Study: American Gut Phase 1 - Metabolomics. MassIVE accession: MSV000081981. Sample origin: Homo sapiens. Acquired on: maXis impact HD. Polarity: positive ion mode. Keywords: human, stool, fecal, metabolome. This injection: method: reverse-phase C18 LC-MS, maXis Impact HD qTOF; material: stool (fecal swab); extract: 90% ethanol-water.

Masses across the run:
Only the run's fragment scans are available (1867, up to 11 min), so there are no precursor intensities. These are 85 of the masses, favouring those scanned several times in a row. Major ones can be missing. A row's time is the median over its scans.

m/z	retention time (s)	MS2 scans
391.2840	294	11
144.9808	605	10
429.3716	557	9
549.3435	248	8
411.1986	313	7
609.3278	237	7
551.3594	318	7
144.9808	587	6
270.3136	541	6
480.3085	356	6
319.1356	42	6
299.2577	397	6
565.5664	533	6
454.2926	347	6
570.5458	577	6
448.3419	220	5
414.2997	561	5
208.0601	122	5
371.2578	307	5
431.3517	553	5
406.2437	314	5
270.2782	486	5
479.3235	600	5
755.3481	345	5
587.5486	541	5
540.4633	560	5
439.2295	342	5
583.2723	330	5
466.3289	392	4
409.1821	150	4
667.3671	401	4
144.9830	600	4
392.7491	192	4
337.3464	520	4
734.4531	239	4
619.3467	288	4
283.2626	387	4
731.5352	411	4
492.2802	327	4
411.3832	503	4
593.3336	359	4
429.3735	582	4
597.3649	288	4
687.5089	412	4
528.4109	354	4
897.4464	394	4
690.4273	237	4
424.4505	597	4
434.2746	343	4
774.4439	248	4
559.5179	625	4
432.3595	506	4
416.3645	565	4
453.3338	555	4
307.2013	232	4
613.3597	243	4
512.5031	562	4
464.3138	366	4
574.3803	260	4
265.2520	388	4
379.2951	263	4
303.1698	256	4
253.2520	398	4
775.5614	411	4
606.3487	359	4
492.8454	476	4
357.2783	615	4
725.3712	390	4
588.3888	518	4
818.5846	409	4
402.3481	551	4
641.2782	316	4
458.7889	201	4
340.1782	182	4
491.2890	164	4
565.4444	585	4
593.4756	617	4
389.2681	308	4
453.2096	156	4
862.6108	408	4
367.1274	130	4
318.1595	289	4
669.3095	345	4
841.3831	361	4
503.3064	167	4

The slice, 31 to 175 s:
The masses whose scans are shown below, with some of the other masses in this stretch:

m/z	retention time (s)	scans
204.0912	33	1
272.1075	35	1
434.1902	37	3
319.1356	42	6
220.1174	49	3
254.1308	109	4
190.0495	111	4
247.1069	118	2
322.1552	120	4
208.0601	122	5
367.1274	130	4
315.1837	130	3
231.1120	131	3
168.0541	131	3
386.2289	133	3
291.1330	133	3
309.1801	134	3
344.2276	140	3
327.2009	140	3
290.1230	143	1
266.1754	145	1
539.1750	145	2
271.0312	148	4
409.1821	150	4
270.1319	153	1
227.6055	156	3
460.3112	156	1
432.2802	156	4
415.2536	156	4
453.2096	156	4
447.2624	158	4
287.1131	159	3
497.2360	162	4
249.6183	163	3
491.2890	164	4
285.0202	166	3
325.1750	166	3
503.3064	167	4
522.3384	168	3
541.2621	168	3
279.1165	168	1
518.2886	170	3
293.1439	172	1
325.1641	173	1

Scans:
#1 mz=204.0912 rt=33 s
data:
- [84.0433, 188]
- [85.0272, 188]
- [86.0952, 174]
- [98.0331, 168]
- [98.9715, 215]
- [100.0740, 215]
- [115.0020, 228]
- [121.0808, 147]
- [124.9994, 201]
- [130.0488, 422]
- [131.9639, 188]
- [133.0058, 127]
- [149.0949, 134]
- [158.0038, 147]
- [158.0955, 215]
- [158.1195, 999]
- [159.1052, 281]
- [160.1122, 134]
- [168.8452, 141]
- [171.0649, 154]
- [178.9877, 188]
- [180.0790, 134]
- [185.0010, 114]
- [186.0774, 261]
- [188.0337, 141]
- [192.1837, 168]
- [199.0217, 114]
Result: Unknown.

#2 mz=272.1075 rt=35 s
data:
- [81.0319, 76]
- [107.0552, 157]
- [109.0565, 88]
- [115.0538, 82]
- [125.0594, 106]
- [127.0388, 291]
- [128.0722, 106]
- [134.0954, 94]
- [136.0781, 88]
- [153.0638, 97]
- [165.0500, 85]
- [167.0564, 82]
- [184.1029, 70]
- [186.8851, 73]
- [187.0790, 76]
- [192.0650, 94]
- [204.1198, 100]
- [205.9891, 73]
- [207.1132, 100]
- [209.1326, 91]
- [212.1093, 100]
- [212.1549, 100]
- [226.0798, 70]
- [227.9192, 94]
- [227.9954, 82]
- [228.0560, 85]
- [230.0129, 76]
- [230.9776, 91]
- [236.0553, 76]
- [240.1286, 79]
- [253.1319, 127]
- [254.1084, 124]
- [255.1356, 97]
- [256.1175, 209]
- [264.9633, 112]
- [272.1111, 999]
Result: Small ions: 134.0954 C9H12N+.

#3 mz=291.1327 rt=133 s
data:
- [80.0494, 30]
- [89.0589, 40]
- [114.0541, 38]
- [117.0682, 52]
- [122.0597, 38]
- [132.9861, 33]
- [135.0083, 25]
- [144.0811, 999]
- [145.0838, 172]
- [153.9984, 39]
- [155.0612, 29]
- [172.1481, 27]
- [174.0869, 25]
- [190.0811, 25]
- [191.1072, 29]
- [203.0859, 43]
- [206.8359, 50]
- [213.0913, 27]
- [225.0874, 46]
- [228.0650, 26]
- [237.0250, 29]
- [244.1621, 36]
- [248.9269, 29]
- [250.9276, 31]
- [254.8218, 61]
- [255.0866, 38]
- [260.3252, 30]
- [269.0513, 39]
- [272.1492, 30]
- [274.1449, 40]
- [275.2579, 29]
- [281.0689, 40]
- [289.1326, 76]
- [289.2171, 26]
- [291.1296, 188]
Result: Best ion formula, uncertain: C15H19N2O4+. This scan alone may not settle the call.
Assigned peaks:
144.0811: C10H10N+
225.0874: C10H13N2O4+

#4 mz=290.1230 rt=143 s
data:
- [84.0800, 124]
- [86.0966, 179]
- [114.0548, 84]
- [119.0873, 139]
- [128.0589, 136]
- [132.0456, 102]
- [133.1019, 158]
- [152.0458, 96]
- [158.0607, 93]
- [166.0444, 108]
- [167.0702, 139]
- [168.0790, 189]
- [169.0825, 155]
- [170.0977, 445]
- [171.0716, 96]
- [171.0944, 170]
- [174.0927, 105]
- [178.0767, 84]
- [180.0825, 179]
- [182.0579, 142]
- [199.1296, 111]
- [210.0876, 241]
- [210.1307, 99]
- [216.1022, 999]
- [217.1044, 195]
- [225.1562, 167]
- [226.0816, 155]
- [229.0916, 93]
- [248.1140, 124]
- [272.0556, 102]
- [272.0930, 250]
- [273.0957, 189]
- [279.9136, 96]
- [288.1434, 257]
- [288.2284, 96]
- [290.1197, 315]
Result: Neutral losses: NH3 to 273.0957. Small ions: 133.1019 C10H13+, 114.0548 C5H8NO2+, 86.0966 C5H12N+, 84.0800 C5H10N+.

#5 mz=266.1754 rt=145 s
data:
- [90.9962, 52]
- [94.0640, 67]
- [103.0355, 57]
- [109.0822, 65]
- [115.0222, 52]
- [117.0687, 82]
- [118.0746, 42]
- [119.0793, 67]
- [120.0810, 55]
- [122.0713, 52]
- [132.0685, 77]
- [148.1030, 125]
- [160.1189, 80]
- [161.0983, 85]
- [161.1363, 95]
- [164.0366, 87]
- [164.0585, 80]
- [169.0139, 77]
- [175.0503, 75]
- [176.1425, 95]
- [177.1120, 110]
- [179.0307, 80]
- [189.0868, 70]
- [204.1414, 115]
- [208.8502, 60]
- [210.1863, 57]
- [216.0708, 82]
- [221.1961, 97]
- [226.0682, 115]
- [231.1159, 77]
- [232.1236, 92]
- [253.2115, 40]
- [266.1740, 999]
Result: Best ion formula, uncertain: C15H24NO3+. This scan alone may not settle the call.

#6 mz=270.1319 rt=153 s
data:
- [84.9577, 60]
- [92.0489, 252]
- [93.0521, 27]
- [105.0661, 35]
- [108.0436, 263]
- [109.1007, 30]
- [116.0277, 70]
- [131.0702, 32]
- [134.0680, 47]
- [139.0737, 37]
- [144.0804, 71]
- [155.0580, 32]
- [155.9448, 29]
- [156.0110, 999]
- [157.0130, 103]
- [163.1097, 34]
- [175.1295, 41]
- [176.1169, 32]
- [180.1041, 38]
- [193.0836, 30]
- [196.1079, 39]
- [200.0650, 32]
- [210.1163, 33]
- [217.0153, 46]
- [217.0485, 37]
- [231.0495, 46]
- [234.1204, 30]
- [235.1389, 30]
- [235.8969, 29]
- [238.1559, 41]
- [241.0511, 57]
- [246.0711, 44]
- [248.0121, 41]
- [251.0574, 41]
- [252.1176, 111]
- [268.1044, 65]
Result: Best ion formula, uncertain: C11H21NNaO5+. This ion alone may not settle the call. Some main peaks are unassigned, so the spectrum may be mixed.

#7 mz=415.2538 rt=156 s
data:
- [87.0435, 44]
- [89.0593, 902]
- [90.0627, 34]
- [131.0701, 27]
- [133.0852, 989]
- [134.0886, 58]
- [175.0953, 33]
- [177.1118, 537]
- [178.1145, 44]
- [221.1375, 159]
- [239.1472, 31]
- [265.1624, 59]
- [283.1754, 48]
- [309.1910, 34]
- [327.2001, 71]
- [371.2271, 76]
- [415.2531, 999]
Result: [M+H]+ of Nonaethylene glycol (C18H38O10); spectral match. O(CCOCCO)CCOCCOCCOCCOCCOCCOCCO.
Assigned peaks:
87.0435: C4H7O2+
89.0593: C4H9O2+ (piece *CCOCCO)
131.0701: C6H11O3+
133.0852: C6H13O3+ (piece *CCOCCOCCO)
175.0953: C8H15O4+
177.1118: C8H17O4+ (piece *CCOCCOCCOCCO)
221.1375: C10H21O5+ (piece *CCOCCOCCOCCOCCO)
239.1472: C10H23O6+ (piece *OCCOCCOCCOCCOCCO)
283.1754: C12H27O7+ (piece *OCCOCCOCCOCCOCCOCCO)
309.1910: C14H29O7+ (piece *CCOCCOCCOCCOCCOCCOCCO)
327.2001: C14H31O8+ (piece *OCCOCCOCCOCCOCCOCCOCCO)
371.2271: C16H35O9+
415.2531: C18H39O10+ precursor

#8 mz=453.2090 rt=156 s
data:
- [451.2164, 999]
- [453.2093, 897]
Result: Appears at about the same time as scan 7, and together they fit one molecule, C18H38O10, as [M+H]+ there and [M+K]+ here. The ion is then C18H38KO10+.

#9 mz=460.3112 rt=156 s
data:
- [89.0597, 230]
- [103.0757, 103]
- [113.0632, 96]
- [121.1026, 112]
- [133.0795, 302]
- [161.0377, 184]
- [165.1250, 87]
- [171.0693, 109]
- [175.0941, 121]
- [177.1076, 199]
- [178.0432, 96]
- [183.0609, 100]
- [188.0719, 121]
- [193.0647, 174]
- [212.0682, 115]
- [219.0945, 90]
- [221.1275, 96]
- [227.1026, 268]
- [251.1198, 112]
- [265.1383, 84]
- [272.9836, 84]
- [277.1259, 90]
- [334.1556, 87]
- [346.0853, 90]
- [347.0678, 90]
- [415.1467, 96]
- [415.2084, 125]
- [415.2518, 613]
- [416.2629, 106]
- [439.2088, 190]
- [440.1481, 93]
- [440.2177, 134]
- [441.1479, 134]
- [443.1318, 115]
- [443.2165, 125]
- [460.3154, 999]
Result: Neutral losses: C2H7N to 415.2518. Small ions: 103.0757 C5H11O2+, 89.0597 C4H9O2+.

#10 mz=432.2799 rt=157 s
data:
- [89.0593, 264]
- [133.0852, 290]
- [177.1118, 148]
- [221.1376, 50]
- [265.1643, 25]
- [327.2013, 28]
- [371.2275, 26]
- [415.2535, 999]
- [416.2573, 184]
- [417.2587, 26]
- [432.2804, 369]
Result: Appears at about the same time as scan 7, and the two masses fit one molecule, C18H38O10, as [M+H]+ there and [M+NH4]+ here. [M+NH4]+ of C18H38O10, probably Nonaethylene glycol, OCCOCCOCCOCCOCCOCCOCCOCCOCCO. Class: Organooxygen compounds.
Candidates for C18H38O10 [M+NH4]+, with the chance of each:
Nonaethylene glycol, OCCOCCOCCOCCOCCOCCOCCOCCOCCO (87%)
something else (13%)
Assigned peaks:
89.0593: C4H9O2+ (piece *CCOCCO)
133.0852: C6H13O3+ (piece *CCOCCOCCO)
177.1118: C8H17O4+ (piece *CCOCCOCCOCCO)
221.1376: C10H21O5+ (piece *CCOCCOCCOCCOCCO)
415.2535: C18H39O10+
432.2804: C18H42NO10+ precursor

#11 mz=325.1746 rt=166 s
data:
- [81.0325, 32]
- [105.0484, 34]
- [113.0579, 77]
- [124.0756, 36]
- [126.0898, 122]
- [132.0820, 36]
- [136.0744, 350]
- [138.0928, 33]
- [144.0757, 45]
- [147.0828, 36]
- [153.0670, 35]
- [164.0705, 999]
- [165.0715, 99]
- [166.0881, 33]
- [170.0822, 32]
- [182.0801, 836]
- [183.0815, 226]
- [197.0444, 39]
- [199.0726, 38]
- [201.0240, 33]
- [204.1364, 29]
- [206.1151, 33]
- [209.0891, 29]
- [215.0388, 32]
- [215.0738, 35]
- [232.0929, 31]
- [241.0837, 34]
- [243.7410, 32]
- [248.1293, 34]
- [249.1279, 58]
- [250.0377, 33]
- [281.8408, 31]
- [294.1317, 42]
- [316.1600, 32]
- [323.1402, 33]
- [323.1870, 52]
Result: Best ion formula, uncertain: C16H25N2O5+. This scan alone may not settle the call.
Assigned peaks:
164.0705: C9H10NO2+
182.0801: C9H12NO3+
294.1317: C15H20NO5+

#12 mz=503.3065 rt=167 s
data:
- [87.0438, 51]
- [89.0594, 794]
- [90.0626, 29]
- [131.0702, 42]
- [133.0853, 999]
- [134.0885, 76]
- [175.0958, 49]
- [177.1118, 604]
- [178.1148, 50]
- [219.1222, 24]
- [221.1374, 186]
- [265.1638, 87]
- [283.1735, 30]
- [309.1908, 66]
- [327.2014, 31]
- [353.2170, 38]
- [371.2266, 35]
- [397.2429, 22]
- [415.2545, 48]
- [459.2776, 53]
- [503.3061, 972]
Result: [M+H]+ of undecaethylene glycol (C22H46O12); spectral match. OCCOCCOCCOCCOCCOCCOCCOCCOCCOCCOCCO A positional isomer or stereoisomer could give the same spectrum.
Assigned peaks:
87.0438: C4H7O2+
89.0594: C4H9O2+ (piece *CCOCCO)
131.0702: C6H11O3+
133.0853: C6H13O3+ (piece *CCOCCOCCO)
175.0958: C8H15O4+
177.1118: C8H17O4+ (piece *CCOCCOCCOCCO)
221.1374: C10H21O5+ (piece *CCOCCOCCOCCOCCO)
265.1638: C12H25O6+ (piece *CCOCCOCCOCCOCCOCCO)
283.1735: C12H27O7+ (piece *OCCOCCOCCOCCOCCOCCO)
327.2014: C14H31O8+ (piece *OCCOCCOCCOCCOCCOCCOCCO)
503.3061: C22H47O12+ precursor

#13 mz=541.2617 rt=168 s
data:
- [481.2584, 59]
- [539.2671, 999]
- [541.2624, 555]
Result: Elutes with scan 12, and together they fit one molecule, C22H46O12, as [M+H]+ there and [M+K]+ here. The ion is then C22H46KO12+.

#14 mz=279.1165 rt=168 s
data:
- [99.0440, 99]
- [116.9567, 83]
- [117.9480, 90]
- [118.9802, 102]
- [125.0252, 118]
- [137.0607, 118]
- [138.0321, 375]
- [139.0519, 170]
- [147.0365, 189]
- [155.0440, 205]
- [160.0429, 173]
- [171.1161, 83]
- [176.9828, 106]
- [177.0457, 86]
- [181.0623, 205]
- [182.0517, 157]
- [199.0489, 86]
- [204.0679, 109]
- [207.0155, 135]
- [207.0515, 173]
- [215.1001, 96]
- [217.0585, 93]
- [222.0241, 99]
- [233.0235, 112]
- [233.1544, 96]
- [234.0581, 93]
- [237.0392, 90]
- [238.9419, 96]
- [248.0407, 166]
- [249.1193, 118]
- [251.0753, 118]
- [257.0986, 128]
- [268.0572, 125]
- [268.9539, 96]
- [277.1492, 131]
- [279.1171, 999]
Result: Neutral losses: C2H7N to 234.0581, CH2O2 + H2O to 215.1001. Small ions: 171.1161 C13H15+.

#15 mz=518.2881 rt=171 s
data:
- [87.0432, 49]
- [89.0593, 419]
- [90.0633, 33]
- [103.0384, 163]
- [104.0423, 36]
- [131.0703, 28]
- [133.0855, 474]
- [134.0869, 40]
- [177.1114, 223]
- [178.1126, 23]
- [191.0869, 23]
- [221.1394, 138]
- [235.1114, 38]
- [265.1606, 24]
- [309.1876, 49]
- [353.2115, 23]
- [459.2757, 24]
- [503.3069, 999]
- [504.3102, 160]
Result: Small ions: 103.0384 C4H7O3+, 89.0593 C4H9O2+.

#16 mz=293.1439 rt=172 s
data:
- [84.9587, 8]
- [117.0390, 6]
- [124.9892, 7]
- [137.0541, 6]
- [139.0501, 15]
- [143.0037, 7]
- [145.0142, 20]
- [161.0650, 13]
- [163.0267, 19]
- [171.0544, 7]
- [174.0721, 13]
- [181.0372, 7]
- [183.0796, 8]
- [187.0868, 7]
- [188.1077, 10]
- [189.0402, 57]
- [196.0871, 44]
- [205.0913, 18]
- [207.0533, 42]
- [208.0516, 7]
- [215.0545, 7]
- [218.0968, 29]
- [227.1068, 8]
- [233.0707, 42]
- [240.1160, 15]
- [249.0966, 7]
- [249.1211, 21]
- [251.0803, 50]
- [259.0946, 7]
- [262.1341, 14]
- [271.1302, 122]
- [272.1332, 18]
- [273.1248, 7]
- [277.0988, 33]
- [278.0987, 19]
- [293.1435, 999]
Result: Reads as calcium adduct ion (CaC15H25O3+).

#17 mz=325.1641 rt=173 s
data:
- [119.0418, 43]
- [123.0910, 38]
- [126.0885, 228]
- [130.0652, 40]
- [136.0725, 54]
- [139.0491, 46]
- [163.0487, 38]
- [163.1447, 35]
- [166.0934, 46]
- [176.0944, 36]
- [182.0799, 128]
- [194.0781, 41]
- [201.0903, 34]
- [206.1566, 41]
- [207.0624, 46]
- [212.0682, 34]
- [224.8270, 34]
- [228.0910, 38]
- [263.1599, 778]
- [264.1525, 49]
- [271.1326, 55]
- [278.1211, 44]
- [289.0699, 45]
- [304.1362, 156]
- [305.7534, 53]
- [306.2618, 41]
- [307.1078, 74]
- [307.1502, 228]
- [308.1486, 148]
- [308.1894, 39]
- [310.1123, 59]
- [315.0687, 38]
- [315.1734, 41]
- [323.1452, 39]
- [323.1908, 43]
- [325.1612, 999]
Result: Small ions: 139.0491 C6H7N2O2+, 130.0652 C9H8N+.

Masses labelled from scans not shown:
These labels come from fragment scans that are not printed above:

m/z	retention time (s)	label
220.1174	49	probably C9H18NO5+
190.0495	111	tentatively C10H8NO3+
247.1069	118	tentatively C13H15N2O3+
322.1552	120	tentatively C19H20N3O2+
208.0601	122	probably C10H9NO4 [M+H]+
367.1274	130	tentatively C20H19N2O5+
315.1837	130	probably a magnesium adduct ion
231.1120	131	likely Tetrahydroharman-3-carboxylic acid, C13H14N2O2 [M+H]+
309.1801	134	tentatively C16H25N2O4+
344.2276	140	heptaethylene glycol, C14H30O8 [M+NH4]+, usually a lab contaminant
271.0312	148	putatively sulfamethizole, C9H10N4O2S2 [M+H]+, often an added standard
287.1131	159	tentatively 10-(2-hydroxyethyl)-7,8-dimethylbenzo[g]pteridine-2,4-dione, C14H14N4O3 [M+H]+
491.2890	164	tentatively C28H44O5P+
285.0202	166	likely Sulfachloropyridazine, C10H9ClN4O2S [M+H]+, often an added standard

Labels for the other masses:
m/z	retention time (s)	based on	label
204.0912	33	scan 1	not assigned
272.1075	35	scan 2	not assigned
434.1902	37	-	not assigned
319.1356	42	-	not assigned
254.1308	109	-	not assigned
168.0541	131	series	likely a PEG-type polymer or detergent, one of a series 44.026 Da apart in neutral mass
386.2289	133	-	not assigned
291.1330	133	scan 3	tentatively C15H19N2O4+
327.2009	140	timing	probably [M+H]+ of the molecule that gives 344.2276 (heptaethylene glycol), usually a lab contaminant
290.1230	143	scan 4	not assigned
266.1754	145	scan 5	tentatively C15H24NO3+
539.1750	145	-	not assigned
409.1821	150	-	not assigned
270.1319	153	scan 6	tentatively C11H21NNaO5+ (the spectrum may be mixed)
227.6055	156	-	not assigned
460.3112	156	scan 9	not assigned
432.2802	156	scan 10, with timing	probably [M+NH4]+ of the molecule that gives 415.2536 (putatively Nonaethylene glycol), usually a lab contaminant
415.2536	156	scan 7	putatively Nonaethylene glycol, C18H38O10 [M+H]+, usually a lab contaminant
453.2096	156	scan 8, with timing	probably [M+K]+ of the molecule that gives 415.2536 (putatively Nonaethylene glycol), usually a lab contaminant
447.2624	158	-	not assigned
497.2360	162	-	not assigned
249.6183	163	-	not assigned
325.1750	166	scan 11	tentatively C16H25N2O5+
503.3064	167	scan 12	putatively undecaethylene glycol, C22H46O12 [M+H]+, usually a lab contaminant
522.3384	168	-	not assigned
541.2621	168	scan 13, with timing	probably [M+K]+ of the molecule that gives 503.3064 (putatively undecaethylene glycol), usually a lab contaminant
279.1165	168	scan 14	not assigned
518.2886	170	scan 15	not assigned
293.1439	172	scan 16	probably a calcium adduct ion
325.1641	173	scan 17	not assigned

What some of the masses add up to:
- At 140 s, 2 masses probably come from one molecule, heptaethylene glycol (C14H30O8), usually a lab contaminant: 344.2276 [M+NH4]+ and 327.2009 [M+H]+.
- At 156 s, 3 masses probably come from one molecule, putatively Nonaethylene glycol (C18H38O10), usually a lab contaminant: 415.2536 [M+H]+, 432.2802 [M+NH4]+ and 453.2096 [M+K]+.
- At 167 s, 2 masses probably come from one molecule, putatively undecaethylene glycol (C22H46O12), usually a lab contaminant: 503.3064 [M+H]+ and 541.2621 [M+K]+.